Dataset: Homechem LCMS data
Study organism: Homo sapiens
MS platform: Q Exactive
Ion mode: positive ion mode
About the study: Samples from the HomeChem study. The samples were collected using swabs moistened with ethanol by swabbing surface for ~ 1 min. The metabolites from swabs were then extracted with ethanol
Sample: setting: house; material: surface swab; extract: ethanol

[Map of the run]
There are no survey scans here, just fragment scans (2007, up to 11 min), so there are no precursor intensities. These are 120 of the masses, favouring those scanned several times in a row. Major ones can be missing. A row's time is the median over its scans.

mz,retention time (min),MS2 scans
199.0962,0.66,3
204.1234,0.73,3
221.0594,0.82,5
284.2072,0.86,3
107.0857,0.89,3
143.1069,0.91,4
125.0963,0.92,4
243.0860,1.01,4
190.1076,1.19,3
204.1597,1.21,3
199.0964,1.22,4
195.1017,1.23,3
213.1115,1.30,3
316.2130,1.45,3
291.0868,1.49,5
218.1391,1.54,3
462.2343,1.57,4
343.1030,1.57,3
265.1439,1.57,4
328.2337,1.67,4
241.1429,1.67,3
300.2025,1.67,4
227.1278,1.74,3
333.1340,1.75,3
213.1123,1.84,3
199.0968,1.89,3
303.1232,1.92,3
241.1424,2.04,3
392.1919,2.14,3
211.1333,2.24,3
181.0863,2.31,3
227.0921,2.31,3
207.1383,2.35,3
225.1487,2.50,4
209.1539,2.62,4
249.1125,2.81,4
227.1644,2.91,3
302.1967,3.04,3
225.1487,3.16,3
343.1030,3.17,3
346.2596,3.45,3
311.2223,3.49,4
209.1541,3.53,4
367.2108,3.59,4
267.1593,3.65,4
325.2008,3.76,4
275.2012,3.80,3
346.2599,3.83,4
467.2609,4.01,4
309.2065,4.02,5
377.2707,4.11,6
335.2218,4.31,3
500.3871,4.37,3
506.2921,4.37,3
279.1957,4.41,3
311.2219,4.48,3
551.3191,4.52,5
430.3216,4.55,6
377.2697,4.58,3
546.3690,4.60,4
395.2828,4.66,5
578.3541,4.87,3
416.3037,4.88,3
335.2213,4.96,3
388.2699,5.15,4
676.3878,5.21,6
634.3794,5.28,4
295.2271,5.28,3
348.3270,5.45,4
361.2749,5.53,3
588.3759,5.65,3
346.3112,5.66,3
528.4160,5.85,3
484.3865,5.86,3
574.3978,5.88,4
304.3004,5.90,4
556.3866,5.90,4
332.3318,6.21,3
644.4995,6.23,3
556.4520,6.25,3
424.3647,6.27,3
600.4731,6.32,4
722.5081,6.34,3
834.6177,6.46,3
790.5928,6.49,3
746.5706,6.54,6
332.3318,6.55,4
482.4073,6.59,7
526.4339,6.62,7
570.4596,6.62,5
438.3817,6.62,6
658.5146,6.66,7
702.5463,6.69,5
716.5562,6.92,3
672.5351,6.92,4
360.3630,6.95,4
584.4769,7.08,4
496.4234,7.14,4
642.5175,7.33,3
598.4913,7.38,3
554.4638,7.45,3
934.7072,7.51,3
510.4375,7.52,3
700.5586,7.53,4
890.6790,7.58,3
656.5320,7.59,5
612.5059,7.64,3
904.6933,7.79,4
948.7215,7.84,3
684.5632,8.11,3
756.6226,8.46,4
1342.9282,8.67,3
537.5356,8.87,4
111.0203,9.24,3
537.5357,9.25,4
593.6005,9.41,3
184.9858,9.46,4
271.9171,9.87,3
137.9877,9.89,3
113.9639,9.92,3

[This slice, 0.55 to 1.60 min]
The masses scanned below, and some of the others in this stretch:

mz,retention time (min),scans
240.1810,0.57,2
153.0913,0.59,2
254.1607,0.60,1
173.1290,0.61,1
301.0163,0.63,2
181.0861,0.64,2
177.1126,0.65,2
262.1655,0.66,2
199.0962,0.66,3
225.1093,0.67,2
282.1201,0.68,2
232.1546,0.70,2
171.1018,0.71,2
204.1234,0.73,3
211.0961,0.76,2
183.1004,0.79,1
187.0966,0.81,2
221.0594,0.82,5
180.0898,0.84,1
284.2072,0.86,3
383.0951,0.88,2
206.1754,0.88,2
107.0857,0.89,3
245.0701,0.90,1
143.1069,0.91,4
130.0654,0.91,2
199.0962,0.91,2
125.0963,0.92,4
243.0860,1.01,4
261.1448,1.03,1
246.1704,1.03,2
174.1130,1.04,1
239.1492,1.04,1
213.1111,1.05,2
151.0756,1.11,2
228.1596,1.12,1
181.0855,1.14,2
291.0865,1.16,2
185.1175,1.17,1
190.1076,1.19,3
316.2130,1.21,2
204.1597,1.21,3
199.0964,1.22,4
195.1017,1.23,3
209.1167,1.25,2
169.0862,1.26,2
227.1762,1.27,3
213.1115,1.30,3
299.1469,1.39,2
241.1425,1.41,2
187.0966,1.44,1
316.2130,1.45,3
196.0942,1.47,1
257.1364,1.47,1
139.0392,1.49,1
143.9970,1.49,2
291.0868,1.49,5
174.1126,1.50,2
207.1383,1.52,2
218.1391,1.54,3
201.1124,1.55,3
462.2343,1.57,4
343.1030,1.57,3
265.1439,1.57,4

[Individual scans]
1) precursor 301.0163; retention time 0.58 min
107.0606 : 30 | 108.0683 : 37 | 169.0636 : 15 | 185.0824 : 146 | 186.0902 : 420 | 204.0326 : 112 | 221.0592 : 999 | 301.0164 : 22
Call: Losses from the precursor: SO3 to 221.0592. Formula candidates: C10H10ClN4O3S+, score 0.38.

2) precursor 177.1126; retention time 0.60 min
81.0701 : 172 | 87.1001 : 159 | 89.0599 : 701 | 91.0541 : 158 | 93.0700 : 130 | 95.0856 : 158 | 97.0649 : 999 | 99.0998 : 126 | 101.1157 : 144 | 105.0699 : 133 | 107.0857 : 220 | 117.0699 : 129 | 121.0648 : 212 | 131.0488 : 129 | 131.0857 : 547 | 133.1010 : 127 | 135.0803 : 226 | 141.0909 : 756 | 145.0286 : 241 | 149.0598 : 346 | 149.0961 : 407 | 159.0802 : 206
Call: The ion at 89.0599 would be the monomer if this is a proton-bound dimer. Losses from the precursor: 2 H2O to 141.0909. Low-mass fragments fit 89.0599 C4H9O2+. Formula candidates: C8H17O4+, score 0.25.

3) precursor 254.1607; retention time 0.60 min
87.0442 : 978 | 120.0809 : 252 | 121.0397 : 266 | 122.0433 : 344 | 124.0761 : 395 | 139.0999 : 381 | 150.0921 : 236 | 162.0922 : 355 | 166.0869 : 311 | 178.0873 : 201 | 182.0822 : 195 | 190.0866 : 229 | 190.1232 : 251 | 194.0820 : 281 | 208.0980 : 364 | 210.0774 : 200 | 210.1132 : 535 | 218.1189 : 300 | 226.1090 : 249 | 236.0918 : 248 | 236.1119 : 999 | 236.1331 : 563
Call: Unassigned.

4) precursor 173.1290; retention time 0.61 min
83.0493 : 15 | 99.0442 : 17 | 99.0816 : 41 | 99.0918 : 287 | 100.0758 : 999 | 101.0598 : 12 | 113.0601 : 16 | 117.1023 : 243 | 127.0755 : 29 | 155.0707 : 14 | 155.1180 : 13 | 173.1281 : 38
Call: Tentatively N-[2-(propanoylamino)ethyl]propanamide, CCC(=O)NCCNC(=O)CC (C8H16N2O2, [M+H]+). Estimated probability 0.53. Likely class: Carboxylic acids and derivatives.
Assigned peaks:
173.1281 = C8H17N2O2+ (precursor)
117.1023 = C5H13N2O+ (C3H4O lost)
100.0758 = C5H10NO+ (C3H7NO lost)
99.0918 = C5H11N2+ (C3H6O2 lost)
99.0816 = C6H11O+ (C2H6N2O lost)
Chance of each structure for C8H16N2O2 [M+H]+:
N-[2-(propanoylamino)ethyl]propanamide, CCC(=O)NCCNC(=O)CC (0.53)
other (0.47)

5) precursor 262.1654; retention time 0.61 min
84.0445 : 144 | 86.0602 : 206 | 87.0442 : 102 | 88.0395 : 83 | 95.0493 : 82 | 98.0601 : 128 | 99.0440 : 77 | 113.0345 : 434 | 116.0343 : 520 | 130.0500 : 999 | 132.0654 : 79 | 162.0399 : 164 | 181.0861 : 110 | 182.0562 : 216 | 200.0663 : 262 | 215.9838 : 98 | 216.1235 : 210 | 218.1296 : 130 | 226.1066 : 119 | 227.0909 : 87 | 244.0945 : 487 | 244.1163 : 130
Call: Ion C12H24NO5+, likely [M+H]+ of C12H23NO5; structure open. A better scan would help confirm this. Estimated probability 0.76.
Assigned peaks:
216.1235 = C10H18NO4+ (C2H6O lost)
181.0861 = C10H13O3+
162.0399 = C5H8NO5+ (C7H16 lost)
132.0654 = C5H10NO3+ (C7H14O2 lost)
130.0500 = C5H8NO3+ (C7H16O2 lost)
116.0343 = C4H6NO3+ (C8H18O2 lost)
99.0440 = C5H7O2+ (C7H17NO3 lost)
98.0601 = C5H8NO+ (C7H16O4 lost)
95.0493 = C6H7O+
88.0395 = C3H6NO2+ (C9H18O3 lost)
87.0442 = C4H7O2+ (C8H17NO3 lost)
86.0602 = C4H8NO+ (C8H16O4 lost)
84.0445 = C4H6NO+ (C8H18O4 lost)

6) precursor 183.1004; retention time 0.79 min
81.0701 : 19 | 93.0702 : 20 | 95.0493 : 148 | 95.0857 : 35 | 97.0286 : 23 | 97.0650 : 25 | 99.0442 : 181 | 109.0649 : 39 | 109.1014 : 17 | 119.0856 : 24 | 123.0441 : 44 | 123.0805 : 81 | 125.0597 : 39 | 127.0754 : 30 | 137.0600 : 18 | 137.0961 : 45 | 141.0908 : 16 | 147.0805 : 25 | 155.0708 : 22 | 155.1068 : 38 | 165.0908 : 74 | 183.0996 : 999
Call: Losses from the precursor: H2O to 165.0908. Low-mass fragments fit 155.1068 C9H15O2+, 155.0708 C8H11O3+, 141.0908 C8H13O2+, 137.0961 C9H13O+, 127.0754 C7H11O2+, 125.0597 C7H9O2+, 123.0805 C8H11O+, 123.0441 C7H7O2+, 119.0856 C9H11+, 109.1014 C8H13+, 109.0649 C7H9O+, 99.0442 C5H7O2+, 97.0650 C6H9O+, 97.0286 C5H5O2+, 95.0857 C7H11+, 95.0493 C6H7O+, 93.0702 C7H9+, 81.0701 C6H9+.

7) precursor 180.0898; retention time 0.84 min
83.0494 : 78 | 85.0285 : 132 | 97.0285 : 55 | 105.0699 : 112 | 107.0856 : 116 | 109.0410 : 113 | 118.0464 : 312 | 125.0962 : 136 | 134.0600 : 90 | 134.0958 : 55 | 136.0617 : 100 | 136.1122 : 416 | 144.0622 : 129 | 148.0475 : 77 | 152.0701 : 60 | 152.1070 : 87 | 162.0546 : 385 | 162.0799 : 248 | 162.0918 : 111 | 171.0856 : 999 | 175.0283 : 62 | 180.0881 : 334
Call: Losses from the precursor: H2O to 162.0799. Low-mass fragments fit 136.0617 C5H6N5+, 107.0856 C8H11+, 105.0699 C8H9+.

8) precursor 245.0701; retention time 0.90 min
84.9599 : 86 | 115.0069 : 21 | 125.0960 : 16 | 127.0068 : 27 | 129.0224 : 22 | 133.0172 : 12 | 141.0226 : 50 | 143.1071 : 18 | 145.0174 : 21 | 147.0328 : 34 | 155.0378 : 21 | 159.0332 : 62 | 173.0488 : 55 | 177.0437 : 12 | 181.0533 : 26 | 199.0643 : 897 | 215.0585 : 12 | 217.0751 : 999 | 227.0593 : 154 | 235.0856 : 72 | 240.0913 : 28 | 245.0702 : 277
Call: Reads as metal adduct ion. Estimated probability 0.85.

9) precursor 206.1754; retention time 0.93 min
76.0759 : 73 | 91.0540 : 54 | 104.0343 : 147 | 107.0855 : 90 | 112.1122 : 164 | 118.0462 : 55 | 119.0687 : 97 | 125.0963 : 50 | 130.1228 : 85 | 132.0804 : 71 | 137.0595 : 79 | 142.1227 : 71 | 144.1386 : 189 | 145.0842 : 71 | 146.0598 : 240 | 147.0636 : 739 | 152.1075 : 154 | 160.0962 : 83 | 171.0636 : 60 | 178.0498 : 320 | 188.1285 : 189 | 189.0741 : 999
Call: Best ion formula, uncertain: C10H24NO3+. A better scan would help confirm this. Some main peaks are unassigned, so the spectrum may be mixed.

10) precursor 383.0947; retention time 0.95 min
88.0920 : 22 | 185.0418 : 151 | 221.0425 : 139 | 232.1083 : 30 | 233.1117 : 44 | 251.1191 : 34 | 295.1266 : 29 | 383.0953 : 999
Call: Ion C15H20NaO10+, likely [M+Na]+ of C15H20O10; structure open. Estimated probability 0.97.
Assigned peaks:
383.0953 = C15H20NaO10+ (precursor)
232.1083 = C12H17NaO3+•
221.0425 = C9H10NaO5+ (C6H10O5 lost)
185.0418 = C6H10NaO5+ (C9H10O5 lost)
Chance of each structure for C15H20O10 [M+Na]+:
Glucosyringic acid, COc1cc(C(=O)O)cc(OC)c1OC1OC(CO)C(O)C(O)C1O (0.09)
Benzoic acid + 1O, 2MeO, O-Hex, COc1cc(C(=O)OC2OC(CO)C(O)C(O)C2O)cc(OC)c1O (0.08)
COc1cc(C(=O)OC2OC(CO)C(O)C(O)C2O)cc(O)c1OC (0.04)
other (0.79)

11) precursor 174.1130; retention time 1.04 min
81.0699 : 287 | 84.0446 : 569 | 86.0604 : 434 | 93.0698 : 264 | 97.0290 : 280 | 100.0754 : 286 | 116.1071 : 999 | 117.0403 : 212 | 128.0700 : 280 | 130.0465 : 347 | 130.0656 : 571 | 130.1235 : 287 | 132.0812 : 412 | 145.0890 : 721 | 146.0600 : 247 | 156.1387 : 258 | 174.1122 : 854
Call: Ion C8H16NO3+, likely [M+H]+ of C8H15NO3; structure open. Estimated probability 0.77.
Assigned peaks:
174.1122 = C8H16NO3+ (precursor)
130.1235 = C7H16NO+ (CO2 lost)
128.0700 = C6H10NO2+ (C2H6O lost)
116.1071 = C6H14NO+ (C2H2O2 lost)
100.0754 = C5H10NO+ (C3H6O2 lost)
97.0290 = C5H5O2+
93.0698 = C7H9+
86.0604 = C4H8NO+ (C4H8O2 lost)
84.0446 = C4H6NO+ (C4H10O2 lost)
81.0699 = C6H9+ (C2H7NO3 lost)
Chance of each structure for C8H15NO3 [M+H]+:
2-[(2S)-5,5-dimethylmorpholin-2-yl]acetic acid, CC1(C)COC(CC(=O)O)CN1 (0.13)
other (0.87)

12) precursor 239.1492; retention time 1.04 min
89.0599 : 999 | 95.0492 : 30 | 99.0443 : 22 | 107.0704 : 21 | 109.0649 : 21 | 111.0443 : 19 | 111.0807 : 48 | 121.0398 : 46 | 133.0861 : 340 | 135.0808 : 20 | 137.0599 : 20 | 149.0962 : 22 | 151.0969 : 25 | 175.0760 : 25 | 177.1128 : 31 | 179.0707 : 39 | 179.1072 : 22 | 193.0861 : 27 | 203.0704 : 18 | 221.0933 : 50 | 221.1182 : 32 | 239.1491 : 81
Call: [M+H]+ of C10H22O6, probably pentaethylene glycol, OCCOCCOCCOCCOCCO. Estimated probability 0.86. Likely class: Organooxygen compounds.
Assigned peaks:
239.1491 = C10H23O6+ (precursor)
133.0861 = C6H13O3+ from *CCOCCOCCO
111.0807 = C7H11O+
89.0599 = C4H9O2+ from *CCOCCO
Chance of each structure for C10H22O6 [M+H]+:
pentaethylene glycol, OCCOCCOCCOCCOCCO (0.86)
other (0.14)

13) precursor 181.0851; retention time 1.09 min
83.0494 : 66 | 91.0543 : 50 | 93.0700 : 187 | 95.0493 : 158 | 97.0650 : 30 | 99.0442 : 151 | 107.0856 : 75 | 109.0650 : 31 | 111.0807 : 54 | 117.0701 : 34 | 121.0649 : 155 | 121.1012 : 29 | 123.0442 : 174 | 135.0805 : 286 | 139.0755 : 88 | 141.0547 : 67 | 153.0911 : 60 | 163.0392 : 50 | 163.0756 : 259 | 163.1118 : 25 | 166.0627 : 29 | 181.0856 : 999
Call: Losses from the precursor: H2O to 163.0756, C2H2O to 139.0755, CH2O2 to 135.0805, C2H4O2 to 121.0649. Low-mass fragments fit 141.0547 C7H9O3+, 135.0805 C9H11O+, 123.0442 C7H7O2+, 121.1012 C9H13+, 121.0649 C8H9O+, 117.0701 C9H9+, 111.0807 C7H11O+, 109.0650 C7H9O+, 107.0856 C8H11+, 99.0442 C5H7O2+, 97.0650 C6H9O+, 95.0493 C6H7O+, 93.0700 C7H9+, 91.0543 C7H7+, 83.0494 C5H7O+.

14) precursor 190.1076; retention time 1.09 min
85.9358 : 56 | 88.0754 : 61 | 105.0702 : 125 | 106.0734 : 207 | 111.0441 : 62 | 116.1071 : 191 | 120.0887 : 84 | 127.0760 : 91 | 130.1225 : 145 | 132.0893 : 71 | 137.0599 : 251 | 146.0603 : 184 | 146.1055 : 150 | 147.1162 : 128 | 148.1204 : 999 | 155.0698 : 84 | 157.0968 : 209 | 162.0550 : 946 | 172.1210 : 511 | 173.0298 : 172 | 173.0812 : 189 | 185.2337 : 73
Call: Best ion formula, uncertain: C8H16NO4+. A better scan would help confirm this.

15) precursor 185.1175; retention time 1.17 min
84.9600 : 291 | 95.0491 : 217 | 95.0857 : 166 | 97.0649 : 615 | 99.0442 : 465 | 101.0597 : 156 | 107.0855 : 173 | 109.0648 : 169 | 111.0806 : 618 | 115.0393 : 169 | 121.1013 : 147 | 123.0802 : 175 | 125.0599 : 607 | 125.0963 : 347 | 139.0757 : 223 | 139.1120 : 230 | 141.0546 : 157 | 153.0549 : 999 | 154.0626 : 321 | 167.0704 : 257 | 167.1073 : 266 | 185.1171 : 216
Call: Ion C10H17O3+, likely [M+H]+ of C10H16O3; structure open. Estimated probability 0.86.
Assigned peaks:
185.1171 = C10H17O3+ (precursor)
167.1073 = C10H15O2+ (H2O lost)
141.0546 = C7H9O3+ (C3H8 lost)
139.1120 = C9H15O+ (CH2O2 lost)
139.0757 = C8H11O2+ (C2H6O lost)
125.0963 = C8H13O+ (C2H4O2 lost)
125.0599 = C7H9O2+ (C3H8O lost)
123.0802 = C8H11O+ (C2H6O2 lost)
121.1013 = C9H13+ (CH2O2 + H2O lost)
115.0393 = C5H7O3+ (C5H10 lost)
111.0806 = C7H11O+ (C3H6O2 lost)
109.0648 = C7H9O+ (C3H8O2 lost)
107.0855 = C8H11+ (C2H6O3 lost)
101.0597 = C5H9O2+ (C5H8O lost)
99.0442 = C5H7O2+ (C5H10O lost)
97.0649 = C6H9O+ (C4H8O2 lost)
95.0857 = C7H11+ (C3H6O3 lost)
95.0491 = C6H7O+ (C4H10O2 lost)

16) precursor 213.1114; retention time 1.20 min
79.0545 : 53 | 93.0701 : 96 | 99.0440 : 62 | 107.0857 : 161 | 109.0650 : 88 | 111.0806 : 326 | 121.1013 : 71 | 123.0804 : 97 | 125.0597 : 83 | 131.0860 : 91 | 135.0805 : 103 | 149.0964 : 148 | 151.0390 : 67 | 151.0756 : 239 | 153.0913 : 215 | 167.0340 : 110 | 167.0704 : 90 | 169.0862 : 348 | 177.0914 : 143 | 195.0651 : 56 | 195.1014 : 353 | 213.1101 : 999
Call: Losses from the precursor: H2O to 195.1014, C2H6O to 167.0704, C2H4O2 to 153.0913. Low-mass fragments fit 149.0964 C10H13O+, 135.0805 C9H11O+, 125.0597 C7H9O2+, 123.0804 C8H11O+, 121.1013 C9H13+, 111.0806 C7H11O+, 109.0650 C7H9O+, 107.0857 C8H11+, 99.0440 C5H7O2+, 93.0701 C7H9+, 79.0545 C6H7+.

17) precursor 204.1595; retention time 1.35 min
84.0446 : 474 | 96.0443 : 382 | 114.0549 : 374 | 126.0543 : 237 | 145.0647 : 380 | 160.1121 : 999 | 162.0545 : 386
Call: Best ion formula, uncertain: C10H22NO3+. A better scan would help confirm this.

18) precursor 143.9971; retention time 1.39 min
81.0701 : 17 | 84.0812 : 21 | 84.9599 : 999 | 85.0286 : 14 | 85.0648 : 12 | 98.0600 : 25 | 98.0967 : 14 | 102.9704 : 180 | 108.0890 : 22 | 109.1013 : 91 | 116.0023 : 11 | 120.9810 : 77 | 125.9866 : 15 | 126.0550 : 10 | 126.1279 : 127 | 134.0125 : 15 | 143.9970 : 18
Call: Likely calcium adduct ion: CaC4H5N2Na+. Estimated probability 0.80.

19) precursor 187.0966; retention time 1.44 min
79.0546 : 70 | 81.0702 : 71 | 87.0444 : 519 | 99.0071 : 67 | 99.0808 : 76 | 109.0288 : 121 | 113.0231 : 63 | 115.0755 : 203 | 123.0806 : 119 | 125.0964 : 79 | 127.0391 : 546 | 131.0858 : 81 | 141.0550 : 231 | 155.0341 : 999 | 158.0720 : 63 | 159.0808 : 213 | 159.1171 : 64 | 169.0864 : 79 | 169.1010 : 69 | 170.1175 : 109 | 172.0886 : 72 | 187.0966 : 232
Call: Best ion formula, uncertain: C9H15O4+. Estimated probability 0.83.
Assigned peaks:
187.0966 = C9H15O4+ (precursor)
169.0864 = C9H13O3+ (H2O lost)
141.0550 = C7H9O3+ (C2H6O lost)
127.0391 = C6H7O3+ (C3H8O lost)
125.0964 = C8H13O+ (CH2O3 lost)
123.0806 = C8H11O+ (CH2O2 + H2O lost)
115.0755 = C6H11O2+ (C3H4O2 lost)
113.0231 = C5H5O3+ (C4H10O lost)
109.0288 = C6H5O2+
99.0808 = C6H11O+ (C3H4O3 lost)
99.0071 = C4H3O3+ (C5H12O lost)
87.0444 = C4H7O2+ (C5H8O2 lost)
81.0702 = C6H9+ (C3H6O4 lost)
79.0546 = C6H7+ (C3H8O4 lost)

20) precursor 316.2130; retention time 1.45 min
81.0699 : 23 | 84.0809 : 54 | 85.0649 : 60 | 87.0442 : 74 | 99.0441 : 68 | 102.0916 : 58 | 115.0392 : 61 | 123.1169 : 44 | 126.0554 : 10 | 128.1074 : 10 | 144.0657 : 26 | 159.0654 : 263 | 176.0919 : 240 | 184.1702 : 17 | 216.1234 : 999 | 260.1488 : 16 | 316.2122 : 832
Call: Tentatively COC(=O)CCC(=O)OCCN1C(C)(C)CC(O)CC1(C)C (C16H29NO5, [M+H]+). Estimated probability 0.66.
Assigned peaks:
316.2122 = C16H30NO5+ (precursor)
216.1234 = C10H18NO4+ (C6H12O lost)
176.0919 = C7H14NO4+ (C9H16O lost)
159.0654 = C7H11O4+ (C9H19NO lost)
123.1169 = C9H15+ (C7H15NO5 lost)
115.0392 = C5H7O3+
102.0916 = C5H12NO+
99.0441 = C5H7O2+
87.0442 = C4H7O2+
85.0649 = C5H9O+
84.0809 = C5H10N+
Chance of each structure for C16H29NO5 [M+H]+:
COC(=O)CCC(=O)OCCN1C(C)(C)CC(O)CC1(C)C (0.66)
C=C(CC(=O)OC)OOCCN1C(C)(C)CC(O)CC1(C)C (0.06)
COC(=O)CCC(=O)OCCN1C(C)(C)CCC(O)C1(C)C (0.03)
other (0.25)

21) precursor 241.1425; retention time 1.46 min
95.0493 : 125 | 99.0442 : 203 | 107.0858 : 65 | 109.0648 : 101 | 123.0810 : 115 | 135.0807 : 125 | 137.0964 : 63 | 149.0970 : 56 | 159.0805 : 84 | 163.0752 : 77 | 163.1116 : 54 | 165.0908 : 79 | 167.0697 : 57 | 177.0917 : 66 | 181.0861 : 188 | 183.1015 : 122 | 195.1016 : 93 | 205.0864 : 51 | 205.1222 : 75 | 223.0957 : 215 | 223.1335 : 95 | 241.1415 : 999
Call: Losses from the precursor: 2 H2O to 205.1222, C2H6O to 195.1016. Low-mass fragments fit 163.1116 C11H15O+, 137.0964 C9H13O+, 135.0807 C9H11O+, 123.0810 C8H11O+, 109.0648 C7H9O+, 107.0858 C8H11+, 99.0442 C5H7O2+, 95.0493 C6H7O+.

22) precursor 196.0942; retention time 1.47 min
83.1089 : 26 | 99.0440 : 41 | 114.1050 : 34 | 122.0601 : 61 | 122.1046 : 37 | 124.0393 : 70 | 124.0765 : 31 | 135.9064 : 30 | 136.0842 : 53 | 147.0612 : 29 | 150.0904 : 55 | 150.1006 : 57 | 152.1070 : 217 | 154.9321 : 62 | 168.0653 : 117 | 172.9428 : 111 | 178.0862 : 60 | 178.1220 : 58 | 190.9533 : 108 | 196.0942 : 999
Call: Best ion formula, uncertain: C8H15NNaO3+. This ion alone may not settle the call.

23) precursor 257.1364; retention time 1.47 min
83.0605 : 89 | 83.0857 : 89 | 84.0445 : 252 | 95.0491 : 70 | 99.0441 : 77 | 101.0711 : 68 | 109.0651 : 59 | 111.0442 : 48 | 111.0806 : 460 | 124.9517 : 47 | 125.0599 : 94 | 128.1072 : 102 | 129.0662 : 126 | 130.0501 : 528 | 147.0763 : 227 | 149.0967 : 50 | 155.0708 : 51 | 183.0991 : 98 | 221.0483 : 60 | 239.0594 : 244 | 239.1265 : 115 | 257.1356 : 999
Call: Best ion formula, uncertain: C11H22NaO5+. A better scan would help confirm this.

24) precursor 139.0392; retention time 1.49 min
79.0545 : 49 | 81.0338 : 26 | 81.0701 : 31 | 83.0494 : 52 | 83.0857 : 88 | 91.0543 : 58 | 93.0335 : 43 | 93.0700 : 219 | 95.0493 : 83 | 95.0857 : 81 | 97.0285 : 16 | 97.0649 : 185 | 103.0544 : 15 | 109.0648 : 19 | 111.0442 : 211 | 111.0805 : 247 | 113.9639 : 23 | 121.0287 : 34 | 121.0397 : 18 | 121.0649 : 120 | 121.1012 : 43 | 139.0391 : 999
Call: The ion is C7H7O3+.

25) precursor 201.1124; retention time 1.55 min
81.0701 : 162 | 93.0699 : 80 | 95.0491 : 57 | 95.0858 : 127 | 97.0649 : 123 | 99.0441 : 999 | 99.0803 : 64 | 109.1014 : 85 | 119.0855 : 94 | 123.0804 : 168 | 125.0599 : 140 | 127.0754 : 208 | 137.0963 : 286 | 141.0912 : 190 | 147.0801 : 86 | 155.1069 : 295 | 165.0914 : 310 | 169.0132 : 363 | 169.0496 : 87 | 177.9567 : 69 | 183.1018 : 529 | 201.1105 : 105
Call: Ion C10H17O4+, likely [M+H]+ of C10H16O4; structure open. Estimated probability 0.89.
Assigned peaks:
201.1105 = C10H17O4+ (precursor)
183.1018 = C10H15O3+ (H2O lost)
165.0914 = C10H13O2+ (2 H2O lost)
155.1069 = C9H15O2+ (CH2O2 lost)
147.0801 = C10H11O+ (3 H2O lost)
141.0912 = C8H13O2+ (C2H4O2 lost)
137.0963 = C9H13O+ (CH2O2 + H2O lost)
127.0754 = C7H11O2+ (C3H6O2 lost)
125.0599 = C7H9O2+ (C3H8O2 lost)
123.0804 = C8H11O+ (C2H6O3 lost)
119.0855 = C9H11+
109.1014 = C8H13+ (C2H4O4 lost)
99.0803 = C6H11O+ (C4H6O3 lost)
99.0441 = C5H7O2+ (C5H10O2 lost)
97.0649 = C6H9O+ (C4H8O3 lost)
95.0858 = C7H11+ (C3H6O4 lost)
95.0491 = C6H7O+ (C4H10O3 lost)
93.0699 = C7H9+ (C3H8O4 lost)
81.0701 = C6H9+ (C4H8O4 lost)
Chance of each structure for C10H16O4 [M+H]+:
6,9-dioxo-decanoic acid, CC(=O)CCC(=O)CCCCC(=O)O (0.31)
other (0.69)

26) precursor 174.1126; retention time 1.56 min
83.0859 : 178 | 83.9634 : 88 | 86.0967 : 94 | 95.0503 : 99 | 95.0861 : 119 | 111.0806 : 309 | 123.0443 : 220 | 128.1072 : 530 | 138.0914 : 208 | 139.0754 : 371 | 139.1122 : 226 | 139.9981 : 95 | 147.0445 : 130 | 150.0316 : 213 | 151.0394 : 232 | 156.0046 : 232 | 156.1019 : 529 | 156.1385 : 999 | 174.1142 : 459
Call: The ion is C8H16NO3+.

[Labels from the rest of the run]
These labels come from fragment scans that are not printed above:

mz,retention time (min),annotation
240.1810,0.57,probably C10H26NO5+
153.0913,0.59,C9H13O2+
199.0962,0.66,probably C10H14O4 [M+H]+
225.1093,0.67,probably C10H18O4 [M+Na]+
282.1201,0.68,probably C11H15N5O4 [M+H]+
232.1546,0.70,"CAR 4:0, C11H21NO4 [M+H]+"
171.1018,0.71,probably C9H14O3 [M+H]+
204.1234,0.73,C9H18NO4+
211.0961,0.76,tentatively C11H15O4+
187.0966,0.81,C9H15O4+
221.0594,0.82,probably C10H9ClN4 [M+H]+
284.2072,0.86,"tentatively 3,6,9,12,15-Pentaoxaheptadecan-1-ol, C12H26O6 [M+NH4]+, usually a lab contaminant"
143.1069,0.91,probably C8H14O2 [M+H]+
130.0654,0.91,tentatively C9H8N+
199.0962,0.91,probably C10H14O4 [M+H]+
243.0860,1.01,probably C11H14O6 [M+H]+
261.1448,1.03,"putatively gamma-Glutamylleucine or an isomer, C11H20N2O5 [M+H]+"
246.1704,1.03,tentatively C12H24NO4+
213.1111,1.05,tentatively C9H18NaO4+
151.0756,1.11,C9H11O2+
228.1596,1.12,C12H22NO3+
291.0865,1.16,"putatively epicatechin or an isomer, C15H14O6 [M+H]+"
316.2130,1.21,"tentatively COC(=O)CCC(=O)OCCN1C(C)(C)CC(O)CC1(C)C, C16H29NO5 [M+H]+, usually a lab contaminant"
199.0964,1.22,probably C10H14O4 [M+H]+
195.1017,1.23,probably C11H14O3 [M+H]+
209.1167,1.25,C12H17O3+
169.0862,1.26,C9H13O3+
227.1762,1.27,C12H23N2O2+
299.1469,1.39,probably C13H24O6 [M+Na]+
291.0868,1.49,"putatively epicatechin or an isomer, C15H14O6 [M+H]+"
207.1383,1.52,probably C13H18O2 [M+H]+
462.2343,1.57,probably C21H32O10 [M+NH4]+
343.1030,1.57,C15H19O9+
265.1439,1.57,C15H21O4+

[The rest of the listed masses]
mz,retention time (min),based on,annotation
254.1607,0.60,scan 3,unassigned
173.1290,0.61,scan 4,"tentatively N-[2-(propanoylamino)ethyl]propanamide, C8H16N2O2 [M+H]+, usually a lab contaminant"
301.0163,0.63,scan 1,unassigned
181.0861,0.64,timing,probably [M+H-H2O]+ of the molecule that gives 199.0962 (C10H14O4)
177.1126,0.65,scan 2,unassigned
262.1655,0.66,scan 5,probably C12H23NO5 [M+H]+
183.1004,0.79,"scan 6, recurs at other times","unassigned (perhaps background, or a peak's tail)"
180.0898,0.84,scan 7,unassigned
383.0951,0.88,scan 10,probably C15H20O10 [M+Na]+
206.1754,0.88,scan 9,tentatively C10H24NO3+ (the spectrum may be mixed)
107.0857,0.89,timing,probably [M+H-2H2O]+ of the molecule that gives 143.1069 (C8H14O2)
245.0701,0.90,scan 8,probably a metal adduct ion
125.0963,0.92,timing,probably [M+H-H2O]+ of the molecule that gives 143.1069 (C8H14O2)
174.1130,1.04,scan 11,probably C8H15NO3 [M+H]+
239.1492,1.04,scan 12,"likely pentaethylene glycol, C10H22O6 [M+H]+, usually a lab contaminant"
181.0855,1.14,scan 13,unassigned
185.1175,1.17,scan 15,probably C10H16O3 [M+H]+
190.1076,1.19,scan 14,tentatively C8H16NO4+
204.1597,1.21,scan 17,tentatively C10H22NO3+
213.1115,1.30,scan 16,unassigned
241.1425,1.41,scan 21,unassigned
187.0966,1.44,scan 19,tentatively C9H15O4+
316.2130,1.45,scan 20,"tentatively COC(=O)CCC(=O)OCCN1C(C)(C)CC(O)CC1(C)C, C16H29NO5 [M+H]+, usually a lab contaminant"
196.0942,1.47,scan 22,tentatively C8H15NNaO3+
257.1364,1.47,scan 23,tentatively C11H22NaO5+
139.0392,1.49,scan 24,probably C7H7O3+
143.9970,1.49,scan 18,probably a calcium adduct ion
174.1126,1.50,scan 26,probably C8H16NO3+
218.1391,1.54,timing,probably [M+NH4]+ of the molecule that gives 201.1124 (C10H16O4)
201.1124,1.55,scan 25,probably C10H16O4 [M+H]+

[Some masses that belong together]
- At 0.66 min, 2 masses probably come from one molecule, C10H14O4: 199.0962 [M+H]+ and 181.0861 [M+H-H2O]+.
- At 0.91 min, 3 masses probably come from one molecule, C8H14O2: 143.1069 [M+H]+, 125.0963 [M+H-H2O]+ and 107.0857 [M+H-2H2O]+.
- At 1.55 min, 2 masses probably come from one molecule, C10H16O4: 201.1124 [M+H]+ and 218.1391 [M+NH4]+.